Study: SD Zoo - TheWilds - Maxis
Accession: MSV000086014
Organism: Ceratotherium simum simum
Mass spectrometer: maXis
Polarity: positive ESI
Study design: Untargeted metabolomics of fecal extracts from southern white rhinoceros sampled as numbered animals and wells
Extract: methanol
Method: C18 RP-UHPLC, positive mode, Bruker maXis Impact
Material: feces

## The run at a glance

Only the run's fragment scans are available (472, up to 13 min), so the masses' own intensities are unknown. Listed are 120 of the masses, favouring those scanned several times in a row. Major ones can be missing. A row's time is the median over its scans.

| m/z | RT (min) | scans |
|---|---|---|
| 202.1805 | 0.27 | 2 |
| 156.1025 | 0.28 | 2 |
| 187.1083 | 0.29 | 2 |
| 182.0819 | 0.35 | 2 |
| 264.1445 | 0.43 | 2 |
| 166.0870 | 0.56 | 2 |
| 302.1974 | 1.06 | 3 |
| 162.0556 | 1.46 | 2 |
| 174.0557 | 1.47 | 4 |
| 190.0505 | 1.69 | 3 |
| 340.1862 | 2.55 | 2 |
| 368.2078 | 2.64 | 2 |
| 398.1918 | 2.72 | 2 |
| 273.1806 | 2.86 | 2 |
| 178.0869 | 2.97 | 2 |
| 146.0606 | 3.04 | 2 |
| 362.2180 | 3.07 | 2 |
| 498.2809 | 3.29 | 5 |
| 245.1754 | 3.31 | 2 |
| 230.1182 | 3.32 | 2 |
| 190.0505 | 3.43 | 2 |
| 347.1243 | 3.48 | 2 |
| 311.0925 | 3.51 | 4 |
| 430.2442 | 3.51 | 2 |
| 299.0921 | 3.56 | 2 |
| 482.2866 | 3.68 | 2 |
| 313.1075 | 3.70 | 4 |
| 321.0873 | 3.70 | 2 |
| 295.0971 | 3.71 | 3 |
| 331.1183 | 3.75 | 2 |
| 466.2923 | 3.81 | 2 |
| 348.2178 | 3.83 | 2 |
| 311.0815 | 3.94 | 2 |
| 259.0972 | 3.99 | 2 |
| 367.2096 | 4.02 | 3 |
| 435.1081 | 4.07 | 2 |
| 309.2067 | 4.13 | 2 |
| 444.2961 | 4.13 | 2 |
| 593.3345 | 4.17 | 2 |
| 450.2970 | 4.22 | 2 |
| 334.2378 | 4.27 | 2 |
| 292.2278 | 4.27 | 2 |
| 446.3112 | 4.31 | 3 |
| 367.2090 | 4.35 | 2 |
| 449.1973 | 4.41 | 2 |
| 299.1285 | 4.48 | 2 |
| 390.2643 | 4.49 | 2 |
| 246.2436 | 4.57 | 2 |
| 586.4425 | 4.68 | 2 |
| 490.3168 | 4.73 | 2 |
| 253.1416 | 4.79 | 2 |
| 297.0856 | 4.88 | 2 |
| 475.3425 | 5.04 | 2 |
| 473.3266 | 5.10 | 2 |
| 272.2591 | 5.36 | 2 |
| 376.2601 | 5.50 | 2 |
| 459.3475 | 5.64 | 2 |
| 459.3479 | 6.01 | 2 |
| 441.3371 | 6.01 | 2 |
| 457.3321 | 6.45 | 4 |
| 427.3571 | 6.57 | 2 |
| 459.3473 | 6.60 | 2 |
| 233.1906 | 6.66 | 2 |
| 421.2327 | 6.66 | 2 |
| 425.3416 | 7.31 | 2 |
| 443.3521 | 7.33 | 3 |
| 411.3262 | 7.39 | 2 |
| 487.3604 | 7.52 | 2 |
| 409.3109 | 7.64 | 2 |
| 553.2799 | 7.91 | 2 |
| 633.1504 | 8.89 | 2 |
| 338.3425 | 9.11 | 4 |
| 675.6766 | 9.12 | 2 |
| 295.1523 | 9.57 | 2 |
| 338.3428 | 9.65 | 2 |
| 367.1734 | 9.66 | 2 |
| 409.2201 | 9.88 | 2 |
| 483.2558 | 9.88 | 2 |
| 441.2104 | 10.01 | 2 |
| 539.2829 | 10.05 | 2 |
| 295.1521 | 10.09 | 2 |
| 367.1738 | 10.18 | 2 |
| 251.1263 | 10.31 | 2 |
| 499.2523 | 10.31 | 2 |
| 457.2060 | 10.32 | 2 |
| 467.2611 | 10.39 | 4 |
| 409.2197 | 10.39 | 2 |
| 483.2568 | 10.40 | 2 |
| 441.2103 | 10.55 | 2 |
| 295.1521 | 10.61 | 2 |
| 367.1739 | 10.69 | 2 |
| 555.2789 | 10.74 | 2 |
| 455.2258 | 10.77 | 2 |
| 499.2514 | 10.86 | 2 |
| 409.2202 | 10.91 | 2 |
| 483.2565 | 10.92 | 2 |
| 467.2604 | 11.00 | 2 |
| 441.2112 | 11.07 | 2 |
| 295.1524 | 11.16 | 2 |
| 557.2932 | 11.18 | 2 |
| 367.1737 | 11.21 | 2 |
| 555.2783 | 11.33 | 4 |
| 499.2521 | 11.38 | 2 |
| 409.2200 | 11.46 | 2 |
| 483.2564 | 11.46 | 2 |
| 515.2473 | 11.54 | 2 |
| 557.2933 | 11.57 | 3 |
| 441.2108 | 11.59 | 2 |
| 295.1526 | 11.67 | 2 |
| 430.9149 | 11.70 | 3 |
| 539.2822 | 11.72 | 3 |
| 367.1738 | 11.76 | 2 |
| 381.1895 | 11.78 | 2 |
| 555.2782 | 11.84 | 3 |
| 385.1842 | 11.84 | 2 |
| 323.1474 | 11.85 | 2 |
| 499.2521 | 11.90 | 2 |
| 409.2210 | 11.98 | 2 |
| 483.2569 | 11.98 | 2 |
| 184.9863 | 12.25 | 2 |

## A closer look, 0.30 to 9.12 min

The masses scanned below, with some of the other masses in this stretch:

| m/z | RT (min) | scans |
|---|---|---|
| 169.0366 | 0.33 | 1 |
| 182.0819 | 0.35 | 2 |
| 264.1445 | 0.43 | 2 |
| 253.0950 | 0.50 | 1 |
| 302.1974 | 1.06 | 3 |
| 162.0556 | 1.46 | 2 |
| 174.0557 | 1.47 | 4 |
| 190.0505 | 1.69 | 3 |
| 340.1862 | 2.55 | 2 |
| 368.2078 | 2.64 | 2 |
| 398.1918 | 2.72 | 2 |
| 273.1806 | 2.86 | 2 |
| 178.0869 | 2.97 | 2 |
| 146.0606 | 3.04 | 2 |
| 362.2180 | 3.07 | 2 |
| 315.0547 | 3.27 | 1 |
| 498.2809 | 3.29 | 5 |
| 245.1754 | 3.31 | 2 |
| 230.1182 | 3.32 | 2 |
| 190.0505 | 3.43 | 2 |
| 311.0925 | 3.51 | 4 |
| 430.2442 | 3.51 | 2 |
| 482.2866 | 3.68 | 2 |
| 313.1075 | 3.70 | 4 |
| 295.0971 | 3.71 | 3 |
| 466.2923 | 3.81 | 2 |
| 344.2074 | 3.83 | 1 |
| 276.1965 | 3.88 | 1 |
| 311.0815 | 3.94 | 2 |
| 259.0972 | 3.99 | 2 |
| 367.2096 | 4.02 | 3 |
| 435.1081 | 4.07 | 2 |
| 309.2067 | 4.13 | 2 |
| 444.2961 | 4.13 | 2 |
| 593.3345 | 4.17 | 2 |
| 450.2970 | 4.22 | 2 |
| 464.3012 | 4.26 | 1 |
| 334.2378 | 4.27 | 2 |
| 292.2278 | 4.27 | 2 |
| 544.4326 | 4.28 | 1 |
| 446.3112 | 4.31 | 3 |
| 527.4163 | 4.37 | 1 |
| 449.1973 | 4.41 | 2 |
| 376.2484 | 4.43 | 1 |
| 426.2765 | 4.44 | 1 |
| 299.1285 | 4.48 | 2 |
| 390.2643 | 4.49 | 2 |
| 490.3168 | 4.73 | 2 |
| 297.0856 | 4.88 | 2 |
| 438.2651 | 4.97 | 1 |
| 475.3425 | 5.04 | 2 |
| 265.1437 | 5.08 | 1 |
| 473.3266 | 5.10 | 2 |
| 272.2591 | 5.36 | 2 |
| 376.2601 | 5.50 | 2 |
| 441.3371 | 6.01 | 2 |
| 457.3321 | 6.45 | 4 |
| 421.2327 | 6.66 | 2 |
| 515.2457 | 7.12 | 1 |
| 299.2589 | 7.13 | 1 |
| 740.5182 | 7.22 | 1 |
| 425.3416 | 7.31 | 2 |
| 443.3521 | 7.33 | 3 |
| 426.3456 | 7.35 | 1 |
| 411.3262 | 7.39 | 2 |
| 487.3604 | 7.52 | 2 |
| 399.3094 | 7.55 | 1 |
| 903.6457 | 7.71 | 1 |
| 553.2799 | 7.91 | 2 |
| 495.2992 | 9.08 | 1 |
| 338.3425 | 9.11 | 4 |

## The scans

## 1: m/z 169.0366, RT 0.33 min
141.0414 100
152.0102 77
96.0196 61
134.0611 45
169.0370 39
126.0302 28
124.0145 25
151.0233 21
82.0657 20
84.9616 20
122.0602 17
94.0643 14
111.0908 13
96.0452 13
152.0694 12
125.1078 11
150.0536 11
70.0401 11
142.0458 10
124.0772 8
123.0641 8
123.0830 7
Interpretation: [M+H]+ of C5H4N4O3; best candidate, uncertain: Uric acid, O=c1[nH]c(=O)c2[nH]c(O)nc2[nH]1. (p = 0.55). Likely class: Imidazopyrimidines.
Possible structures for C5H4N4O3 [M+H]+ (probability): Uric acid, O=c1[nH]c(=O)c2[nH]c(O)nc2[nH]1 55%; 2,4-dihydro-1H-pyrazolo[4,3-d]pyrimidine-3,5,7-trione, O=c1[nH]c(=O)c2[nH][nH]c(=O)c2[nH]1 9%; 7-hydroxy-3,9-dihydropurine-2,8-dione, O=c1ncc2c([nH]1)[nH]c(=O)n2O 6%; 3-hydroxy-7,9-dihydropurine-2,8-dione, O=c1[nH]c2cnc(=O)n(O)c2[nH]1 5%; 5-amino-3,6-dihydro-[1,3]oxazolo[4,5-d]pyrimidine-2,7-dione, Nc1nc2[nH]c(=O)oc2c(=O)[nH]1 4%; other 21%
Peak assignments: m/z 169.0370 precursor; m/z 141.0414 C4H5N4O2+ (loss of CO); m/z 126.0302 C4H4N3O2+ (loss of HNCO); m/z 124.0145 C4H2N3O2+ (loss of CH3NO); m/z 96.0196 C3H2N3O+ (loss of C2H3NO2)

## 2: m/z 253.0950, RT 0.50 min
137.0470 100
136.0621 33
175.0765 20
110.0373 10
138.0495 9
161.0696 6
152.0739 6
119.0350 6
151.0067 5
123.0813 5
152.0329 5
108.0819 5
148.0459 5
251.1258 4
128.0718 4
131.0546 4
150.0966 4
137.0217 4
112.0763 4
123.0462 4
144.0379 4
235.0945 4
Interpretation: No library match. Tentative formulas, best first: C10H13N4O4+ 0.08.

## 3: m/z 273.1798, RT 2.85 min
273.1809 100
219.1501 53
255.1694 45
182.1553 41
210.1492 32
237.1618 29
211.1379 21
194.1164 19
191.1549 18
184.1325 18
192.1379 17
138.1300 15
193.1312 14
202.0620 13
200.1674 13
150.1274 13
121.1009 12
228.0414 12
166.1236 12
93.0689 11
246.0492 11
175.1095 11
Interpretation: Best ion formula, uncertain: C13H25N2O4+. (p = 0.74).
Peak assignments: m/z 273.1809 precursor; m/z 237.1618 C13H21N2O2+ (loss of 2 H2O); m/z 219.1501 C13H19N2O+ (loss of 3 H2O); m/z 210.1492 C12H20NO2+ (loss of CH5NO2); m/z 191.1549 C12H19N2+; m/z 182.1553 C11H20NO+ (loss of C2H5NO3); m/z 175.1095 C7H15N2O3+ (loss of C6H10O); m/z 166.1236 C10H16NO+; m/z 150.1274 C10H16N+; m/z 121.1009 C9H13+

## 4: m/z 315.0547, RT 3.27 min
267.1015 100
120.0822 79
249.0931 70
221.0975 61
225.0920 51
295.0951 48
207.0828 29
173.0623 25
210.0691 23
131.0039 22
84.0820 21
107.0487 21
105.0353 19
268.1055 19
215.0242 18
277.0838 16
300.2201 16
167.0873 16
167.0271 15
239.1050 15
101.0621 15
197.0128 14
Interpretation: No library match. No confident formula. Small ions: 84.0820 C5H10N+. Often a marker: 84.0820 (lysine or pipecolate immonium); isomers are possible.

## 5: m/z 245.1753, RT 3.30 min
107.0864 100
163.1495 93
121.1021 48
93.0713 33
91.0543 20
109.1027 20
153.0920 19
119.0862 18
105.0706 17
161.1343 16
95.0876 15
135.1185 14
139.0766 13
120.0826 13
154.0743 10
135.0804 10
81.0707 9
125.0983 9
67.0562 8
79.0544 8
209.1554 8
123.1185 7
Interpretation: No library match. Tentative formulas, best first: C13H25O4+ 0.75. Top candidate: [M+H]+ of C13H24O4. Under C13H25O4+: fragment formulas: 209.1554 C13H21O2+, 163.1495 C12H19+, 161.1343 C12H17+, 135.1185 C10H15+, 123.1185 C9H15+, 121.1021 C9H13+, 119.0862 C9H11+, 109.1027 C8H13+, 107.0864 C8H11+, 105.0706 C8H9+, 93.0713 C7H9+, 91.0543 C7H7+, 81.0707 C6H9+, 79.0544 C6H7+.

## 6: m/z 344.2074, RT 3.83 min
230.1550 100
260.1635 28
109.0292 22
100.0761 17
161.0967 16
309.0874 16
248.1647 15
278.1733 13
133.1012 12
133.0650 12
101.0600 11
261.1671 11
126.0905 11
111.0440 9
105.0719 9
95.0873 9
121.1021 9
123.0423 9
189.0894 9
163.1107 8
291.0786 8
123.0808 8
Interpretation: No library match. Tentative formulas, best first: C17H30NO6+ 0.82. Top candidate: [M+H]+ of C17H29NO6. Under C17H30NO6+: fragments: 248.1647 C15H22NO2+, 230.1550 C15H20NO+, 161.0967 C11H13O+, 133.1012 C10H13+, 133.0650 C9H9O+, 123.0808 C8H11O+, 121.1021 C9H13+, 111.0440 C6H7O2+, 109.0292 C6H5O2+, 101.0600 C5H9O2+, 100.0761 C5H10NO+.

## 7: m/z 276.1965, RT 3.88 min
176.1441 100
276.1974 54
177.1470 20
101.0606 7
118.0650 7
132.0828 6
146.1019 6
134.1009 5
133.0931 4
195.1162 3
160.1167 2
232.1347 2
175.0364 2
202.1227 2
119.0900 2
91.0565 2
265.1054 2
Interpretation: C17H26NO2+; most likely C17H25NO2 as [M+H]+. No structure assigned. A better scan would help confirm this. (p = 0.76).
Peak assignments: m/z 276.1974 precursor; m/z 176.1441 C12H18N+; m/z 118.0650 C8H8N+; m/z 101.0606 C5H9O2+

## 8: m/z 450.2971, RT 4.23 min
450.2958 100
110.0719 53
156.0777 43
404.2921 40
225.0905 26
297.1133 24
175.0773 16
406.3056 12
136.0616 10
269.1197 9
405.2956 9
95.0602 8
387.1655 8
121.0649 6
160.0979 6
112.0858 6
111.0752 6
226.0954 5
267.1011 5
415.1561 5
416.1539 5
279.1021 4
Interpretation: Best ion formula, uncertain: C24H40N3O5+. A better scan would help confirm this. (p = 0.87).
Peak assignments: m/z 450.2958 precursor; m/z 406.3056 C23H40N3O3+ (loss of CO2); m/z 404.2921 C23H38N3O3+ (loss of CH2O2); m/z 225.0905 C13H11N3O+•; m/z 175.0773 C11H11O2+; m/z 160.0979 C7H14NO3+; m/z 156.0777 C6H10N3O2+; m/z 136.0616 C4H10NO4+; m/z 121.0649 C8H9O+; m/z 110.0719 C5H8N3+; m/z 95.0602 C5H7N2+

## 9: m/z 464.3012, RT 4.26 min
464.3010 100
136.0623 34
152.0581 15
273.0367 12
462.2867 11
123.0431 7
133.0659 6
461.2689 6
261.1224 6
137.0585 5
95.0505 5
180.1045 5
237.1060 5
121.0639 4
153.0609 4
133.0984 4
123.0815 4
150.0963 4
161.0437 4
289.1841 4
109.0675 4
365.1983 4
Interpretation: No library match. No confident formula. Small ions: 123.0815 C8H11O+, 95.0505 C6H7O+.

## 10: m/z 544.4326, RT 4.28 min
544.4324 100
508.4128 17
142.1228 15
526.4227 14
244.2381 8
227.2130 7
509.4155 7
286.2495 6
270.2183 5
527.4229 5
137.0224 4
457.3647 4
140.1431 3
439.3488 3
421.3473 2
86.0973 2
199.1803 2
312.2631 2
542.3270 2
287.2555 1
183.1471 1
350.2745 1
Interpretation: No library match. No confident formula. Precursor loses H2O to 526.4227, 2 H2O to 508.4128. Small ions: 140.1431 C9H18N+, 86.0973 C5H12N+.

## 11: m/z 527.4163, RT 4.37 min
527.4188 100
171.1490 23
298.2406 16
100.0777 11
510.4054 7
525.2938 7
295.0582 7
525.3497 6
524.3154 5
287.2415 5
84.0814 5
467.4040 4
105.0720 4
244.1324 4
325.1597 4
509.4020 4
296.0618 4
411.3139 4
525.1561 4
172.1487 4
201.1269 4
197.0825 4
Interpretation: Composition C28H55N4O5+; not identified further. A better scan would help confirm this.

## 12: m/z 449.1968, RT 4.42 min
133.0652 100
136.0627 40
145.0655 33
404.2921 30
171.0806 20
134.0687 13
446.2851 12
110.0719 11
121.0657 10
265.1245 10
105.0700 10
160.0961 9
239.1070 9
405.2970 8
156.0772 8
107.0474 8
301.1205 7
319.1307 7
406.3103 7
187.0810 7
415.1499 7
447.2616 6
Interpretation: C27H29O6+; most likely C27H28O6 as [M+H]+. No structure assigned. A better scan would help confirm this. (p = 0.84).
Peak assignments: m/z 265.1245 C18H17O2+; m/z 239.1070 C16H15O2+; m/z 171.0806 C12H11O+; m/z 145.0655 C10H9O+; m/z 133.0652 C9H9O+; m/z 121.0657 C8H9O+; m/z 105.0700 C8H9+

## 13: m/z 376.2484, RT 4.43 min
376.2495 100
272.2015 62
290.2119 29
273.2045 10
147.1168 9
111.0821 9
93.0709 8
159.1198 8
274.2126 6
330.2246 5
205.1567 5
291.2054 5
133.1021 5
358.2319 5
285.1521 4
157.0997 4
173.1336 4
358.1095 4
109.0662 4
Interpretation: Best ion formula, uncertain: C22H34NO4+. (p = 0.67).
Possible structures for C22H33NO4 [M+H]+ (probability): CC12CCC(=O)NC1CC(C(=O)O)C1C2CCC2(C)C(OC3CC3)CCC12 10%; CCOC(=O)COC1CCC2C3CC=C4NC(=O)CCC4(C)C3CCC12C 4%; other 86%
Peak assignments: m/z 376.2495 precursor; m/z 290.2119 C18H28NO2+ (loss of C4H6O2); m/z 272.2015 C18H26NO+; m/z 173.1336 C13H17+; m/z 147.1168 C11H15+; m/z 133.1021 C10H13+; m/z 111.0821 C7H11O+; m/z 109.0662 C7H9O+; m/z 93.0709 C7H9+

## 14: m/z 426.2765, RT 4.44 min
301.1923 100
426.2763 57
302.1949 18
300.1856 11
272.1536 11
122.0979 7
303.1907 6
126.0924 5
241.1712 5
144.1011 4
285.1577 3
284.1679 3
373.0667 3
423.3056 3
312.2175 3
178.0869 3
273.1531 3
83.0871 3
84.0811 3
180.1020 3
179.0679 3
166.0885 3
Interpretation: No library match. No confident formula. Small ions: 126.0924 C7H12NO+, 122.0979 C8H12N+.

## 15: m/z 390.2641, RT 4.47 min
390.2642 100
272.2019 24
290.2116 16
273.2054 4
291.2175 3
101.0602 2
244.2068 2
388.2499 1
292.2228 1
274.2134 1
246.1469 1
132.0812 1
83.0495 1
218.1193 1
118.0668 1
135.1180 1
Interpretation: C23H36NO4+; most likely C23H35NO4 as [M+H]+. No structure assigned. (p = 0.80).
Peak assignments: m/z 390.2642 precursor; m/z 290.2116 C18H28NO2+; m/z 272.2019 C18H26NO+; m/z 244.2068 C17H26N+; m/z 101.0602 C5H9O2+

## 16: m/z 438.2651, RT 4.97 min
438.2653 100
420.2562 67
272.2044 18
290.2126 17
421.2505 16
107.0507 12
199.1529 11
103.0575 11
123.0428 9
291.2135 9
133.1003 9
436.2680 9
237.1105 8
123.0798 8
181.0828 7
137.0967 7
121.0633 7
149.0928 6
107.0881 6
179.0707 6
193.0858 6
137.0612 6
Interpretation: Best ion formula, uncertain: C27H36NO4+.

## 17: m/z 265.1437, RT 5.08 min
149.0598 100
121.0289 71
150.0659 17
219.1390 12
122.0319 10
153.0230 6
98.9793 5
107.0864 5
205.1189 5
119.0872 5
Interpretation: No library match. Tentative formulas, best first: C15H21O4+ 0.90. Under C15H21O4+: fragment formulas: 219.1390 C14H19O2+, 149.0598 C9H9O2+, 121.0289 C7H5O2+, 119.0872 C9H11+, 107.0864 C8H11+. Precursor loses CH2O2 to 219.1390.

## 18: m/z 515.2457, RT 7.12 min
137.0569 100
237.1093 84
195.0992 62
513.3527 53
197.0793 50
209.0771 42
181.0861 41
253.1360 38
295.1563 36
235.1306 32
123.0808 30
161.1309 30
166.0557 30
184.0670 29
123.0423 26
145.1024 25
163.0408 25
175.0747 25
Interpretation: Best ion formula, uncertain: C21H35N6O9+. The call may need more than this one scan. (p = 0.61).
Peak assignments: m/z 295.1563 C16H23O5+; m/z 253.1360 C16H17N2O+; m/z 209.0771 C6H13N2O6+; m/z 197.0793 C6H9N6O2+; m/z 181.0861 C10H13O3+; m/z 163.0408 C9H7O3+; m/z 145.1024 C11H13+; m/z 123.0808 C8H11O+

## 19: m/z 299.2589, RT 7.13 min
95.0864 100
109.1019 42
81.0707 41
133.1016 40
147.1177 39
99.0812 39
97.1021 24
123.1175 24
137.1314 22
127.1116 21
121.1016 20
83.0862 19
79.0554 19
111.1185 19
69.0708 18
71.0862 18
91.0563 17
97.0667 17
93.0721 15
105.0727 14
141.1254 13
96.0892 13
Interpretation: A weak lead: FA 16:1;O ethyl ester, C18H34O3, [M+H]+. (p = 0.55).
Peak assignments: m/z 147.1177 C11H15+; m/z 133.1016 C10H13+; m/z 127.1116 C8H15O+; m/z 123.1175 C9H15+; m/z 121.1016 C9H13+; m/z 111.1185 C8H15+; m/z 109.1019 C8H13+; m/z 99.0812 C6H11O+; m/z 97.1021 C7H13+; m/z 95.0864 C7H11+; m/z 83.0862 C6H11+; m/z 81.0707 C6H9+; m/z 79.0554 C6H7+; m/z 71.0862 C5H11+; m/z 69.0708 C5H9+

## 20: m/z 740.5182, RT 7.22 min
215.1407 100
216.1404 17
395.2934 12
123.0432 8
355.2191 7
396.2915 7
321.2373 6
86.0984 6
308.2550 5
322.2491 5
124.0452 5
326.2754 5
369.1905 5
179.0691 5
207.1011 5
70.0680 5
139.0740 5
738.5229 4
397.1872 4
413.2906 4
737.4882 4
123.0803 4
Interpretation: Best ion formula, uncertain: C38H70N5O9+. (p = 0.58).
Peak assignments: m/z 396.2915 C26H38NO2+; m/z 395.2934 C22H39N2O4+; m/z 322.2491 C18H32N3O2+; m/z 308.2550 C14H34N3O4+; m/z 216.1404 C14H18NO+; m/z 215.1407 C10H19N2O3+

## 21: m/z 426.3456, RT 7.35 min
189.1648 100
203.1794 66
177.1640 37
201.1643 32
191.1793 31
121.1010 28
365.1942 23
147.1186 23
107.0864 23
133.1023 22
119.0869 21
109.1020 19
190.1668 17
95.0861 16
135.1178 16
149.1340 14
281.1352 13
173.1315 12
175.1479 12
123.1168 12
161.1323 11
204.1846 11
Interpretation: Best ion formula, uncertain: C29H45O2+. The selected precursor is its M+1 isotope peak. (p = 0.87)

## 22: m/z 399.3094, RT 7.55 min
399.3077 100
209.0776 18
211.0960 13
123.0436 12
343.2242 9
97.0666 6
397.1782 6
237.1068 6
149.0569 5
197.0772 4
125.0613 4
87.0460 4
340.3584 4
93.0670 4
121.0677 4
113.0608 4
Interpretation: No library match. No confident formula. Small ions: 125.0613 C7H9O2+, 113.0608 C6H9O2+.

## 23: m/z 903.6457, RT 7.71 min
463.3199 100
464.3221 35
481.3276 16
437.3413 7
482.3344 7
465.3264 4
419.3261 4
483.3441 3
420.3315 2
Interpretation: Best ion formula, uncertain: C58H88NaO6+. (p = 0.60)

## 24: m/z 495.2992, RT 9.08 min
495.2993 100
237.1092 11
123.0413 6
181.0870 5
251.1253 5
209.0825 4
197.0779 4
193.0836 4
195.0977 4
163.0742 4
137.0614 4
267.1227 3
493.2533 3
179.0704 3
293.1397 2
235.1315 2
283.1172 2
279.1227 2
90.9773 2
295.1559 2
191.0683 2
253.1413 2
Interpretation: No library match. No confident formula. Small ions: 137.0614 C8H9O2+.

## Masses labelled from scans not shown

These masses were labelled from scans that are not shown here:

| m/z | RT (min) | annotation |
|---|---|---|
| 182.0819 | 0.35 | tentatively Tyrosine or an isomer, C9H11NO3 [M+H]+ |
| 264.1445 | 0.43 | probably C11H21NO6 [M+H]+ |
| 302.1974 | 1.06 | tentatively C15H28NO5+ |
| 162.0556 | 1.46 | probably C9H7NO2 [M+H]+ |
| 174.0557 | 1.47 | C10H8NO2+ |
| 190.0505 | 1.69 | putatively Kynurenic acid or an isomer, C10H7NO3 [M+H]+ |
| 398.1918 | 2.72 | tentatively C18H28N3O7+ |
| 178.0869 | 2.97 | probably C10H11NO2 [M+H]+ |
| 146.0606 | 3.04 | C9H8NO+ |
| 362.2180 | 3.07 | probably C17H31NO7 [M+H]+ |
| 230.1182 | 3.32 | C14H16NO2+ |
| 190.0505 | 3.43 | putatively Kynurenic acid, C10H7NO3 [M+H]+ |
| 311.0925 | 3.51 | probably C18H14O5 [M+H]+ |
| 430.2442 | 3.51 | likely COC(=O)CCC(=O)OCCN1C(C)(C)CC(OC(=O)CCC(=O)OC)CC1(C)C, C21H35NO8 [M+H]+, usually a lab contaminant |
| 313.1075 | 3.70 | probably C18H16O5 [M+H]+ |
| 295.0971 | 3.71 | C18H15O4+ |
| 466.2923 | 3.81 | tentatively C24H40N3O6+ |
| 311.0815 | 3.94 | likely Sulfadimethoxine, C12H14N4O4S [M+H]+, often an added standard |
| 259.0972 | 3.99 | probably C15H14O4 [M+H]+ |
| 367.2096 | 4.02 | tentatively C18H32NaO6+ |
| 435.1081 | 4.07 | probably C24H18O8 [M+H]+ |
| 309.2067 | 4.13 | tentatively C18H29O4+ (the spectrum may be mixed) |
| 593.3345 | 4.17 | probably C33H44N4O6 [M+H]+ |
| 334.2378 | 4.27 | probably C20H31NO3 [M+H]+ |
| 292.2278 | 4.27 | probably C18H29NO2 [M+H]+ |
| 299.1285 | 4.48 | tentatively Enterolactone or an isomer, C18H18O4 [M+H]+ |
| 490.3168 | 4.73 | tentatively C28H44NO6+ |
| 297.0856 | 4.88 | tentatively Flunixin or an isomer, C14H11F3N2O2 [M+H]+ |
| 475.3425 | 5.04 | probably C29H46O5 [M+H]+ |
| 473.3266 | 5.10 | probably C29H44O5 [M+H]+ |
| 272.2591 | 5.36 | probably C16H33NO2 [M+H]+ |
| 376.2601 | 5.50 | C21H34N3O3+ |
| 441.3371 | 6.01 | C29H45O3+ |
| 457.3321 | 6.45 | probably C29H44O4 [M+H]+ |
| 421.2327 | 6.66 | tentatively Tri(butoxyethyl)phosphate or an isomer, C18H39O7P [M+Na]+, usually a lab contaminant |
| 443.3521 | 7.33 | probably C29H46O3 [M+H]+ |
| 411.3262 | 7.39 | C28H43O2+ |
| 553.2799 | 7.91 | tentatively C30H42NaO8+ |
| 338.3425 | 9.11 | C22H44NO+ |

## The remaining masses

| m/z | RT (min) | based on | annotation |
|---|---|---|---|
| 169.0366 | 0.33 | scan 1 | tentatively Uric acid, C5H4N4O3 [M+H]+ |
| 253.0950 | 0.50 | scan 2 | unlabelled |
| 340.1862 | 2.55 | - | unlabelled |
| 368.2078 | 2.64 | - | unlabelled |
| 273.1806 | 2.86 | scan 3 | tentatively C13H25N2O4+ |
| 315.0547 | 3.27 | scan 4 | unlabelled |
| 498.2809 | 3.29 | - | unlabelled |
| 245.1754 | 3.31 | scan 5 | unlabelled |
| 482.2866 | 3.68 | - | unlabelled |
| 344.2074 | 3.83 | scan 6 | unlabelled |
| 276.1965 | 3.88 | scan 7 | probably C17H25NO2 [M+H]+ |
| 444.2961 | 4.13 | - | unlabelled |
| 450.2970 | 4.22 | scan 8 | tentatively C24H40N3O5+ |
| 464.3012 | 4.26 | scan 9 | unlabelled |
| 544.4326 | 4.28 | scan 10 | unlabelled |
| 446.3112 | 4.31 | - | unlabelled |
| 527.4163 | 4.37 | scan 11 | probably C28H55N4O5+ |
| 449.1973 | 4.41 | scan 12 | probably C27H28O6 [M+H]+ |
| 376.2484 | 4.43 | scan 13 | tentatively C22H34NO4+ |
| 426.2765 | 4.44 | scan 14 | unlabelled |
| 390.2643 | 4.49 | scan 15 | probably C23H35NO4 [M+H]+ |
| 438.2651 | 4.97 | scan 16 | tentatively C27H36NO4+ |
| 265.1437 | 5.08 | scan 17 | unlabelled |
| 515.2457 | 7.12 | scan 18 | tentatively C21H35N6O9+ |
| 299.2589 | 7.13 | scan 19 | tentatively FA 16:1;O ethyl ester, C18H34O3 [M+H]+ |
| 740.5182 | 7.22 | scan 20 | tentatively C38H70N5O9+ |
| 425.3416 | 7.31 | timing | probably [M+H-H2O]+ of the molecule that gives 443.3521 (C29H46O3) |
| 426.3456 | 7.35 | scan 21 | perhaps an isotope peak of C29H45O2+ |
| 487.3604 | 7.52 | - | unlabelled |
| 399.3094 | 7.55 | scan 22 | unlabelled |
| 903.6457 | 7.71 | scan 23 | tentatively C58H88NaO6+ |
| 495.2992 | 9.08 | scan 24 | unlabelled |

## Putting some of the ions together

- At 7.33 min, 2 masses probably come from one molecule, C29H46O3: 443.3521 [M+H]+ and 425.3416 [M+H-H2O]+.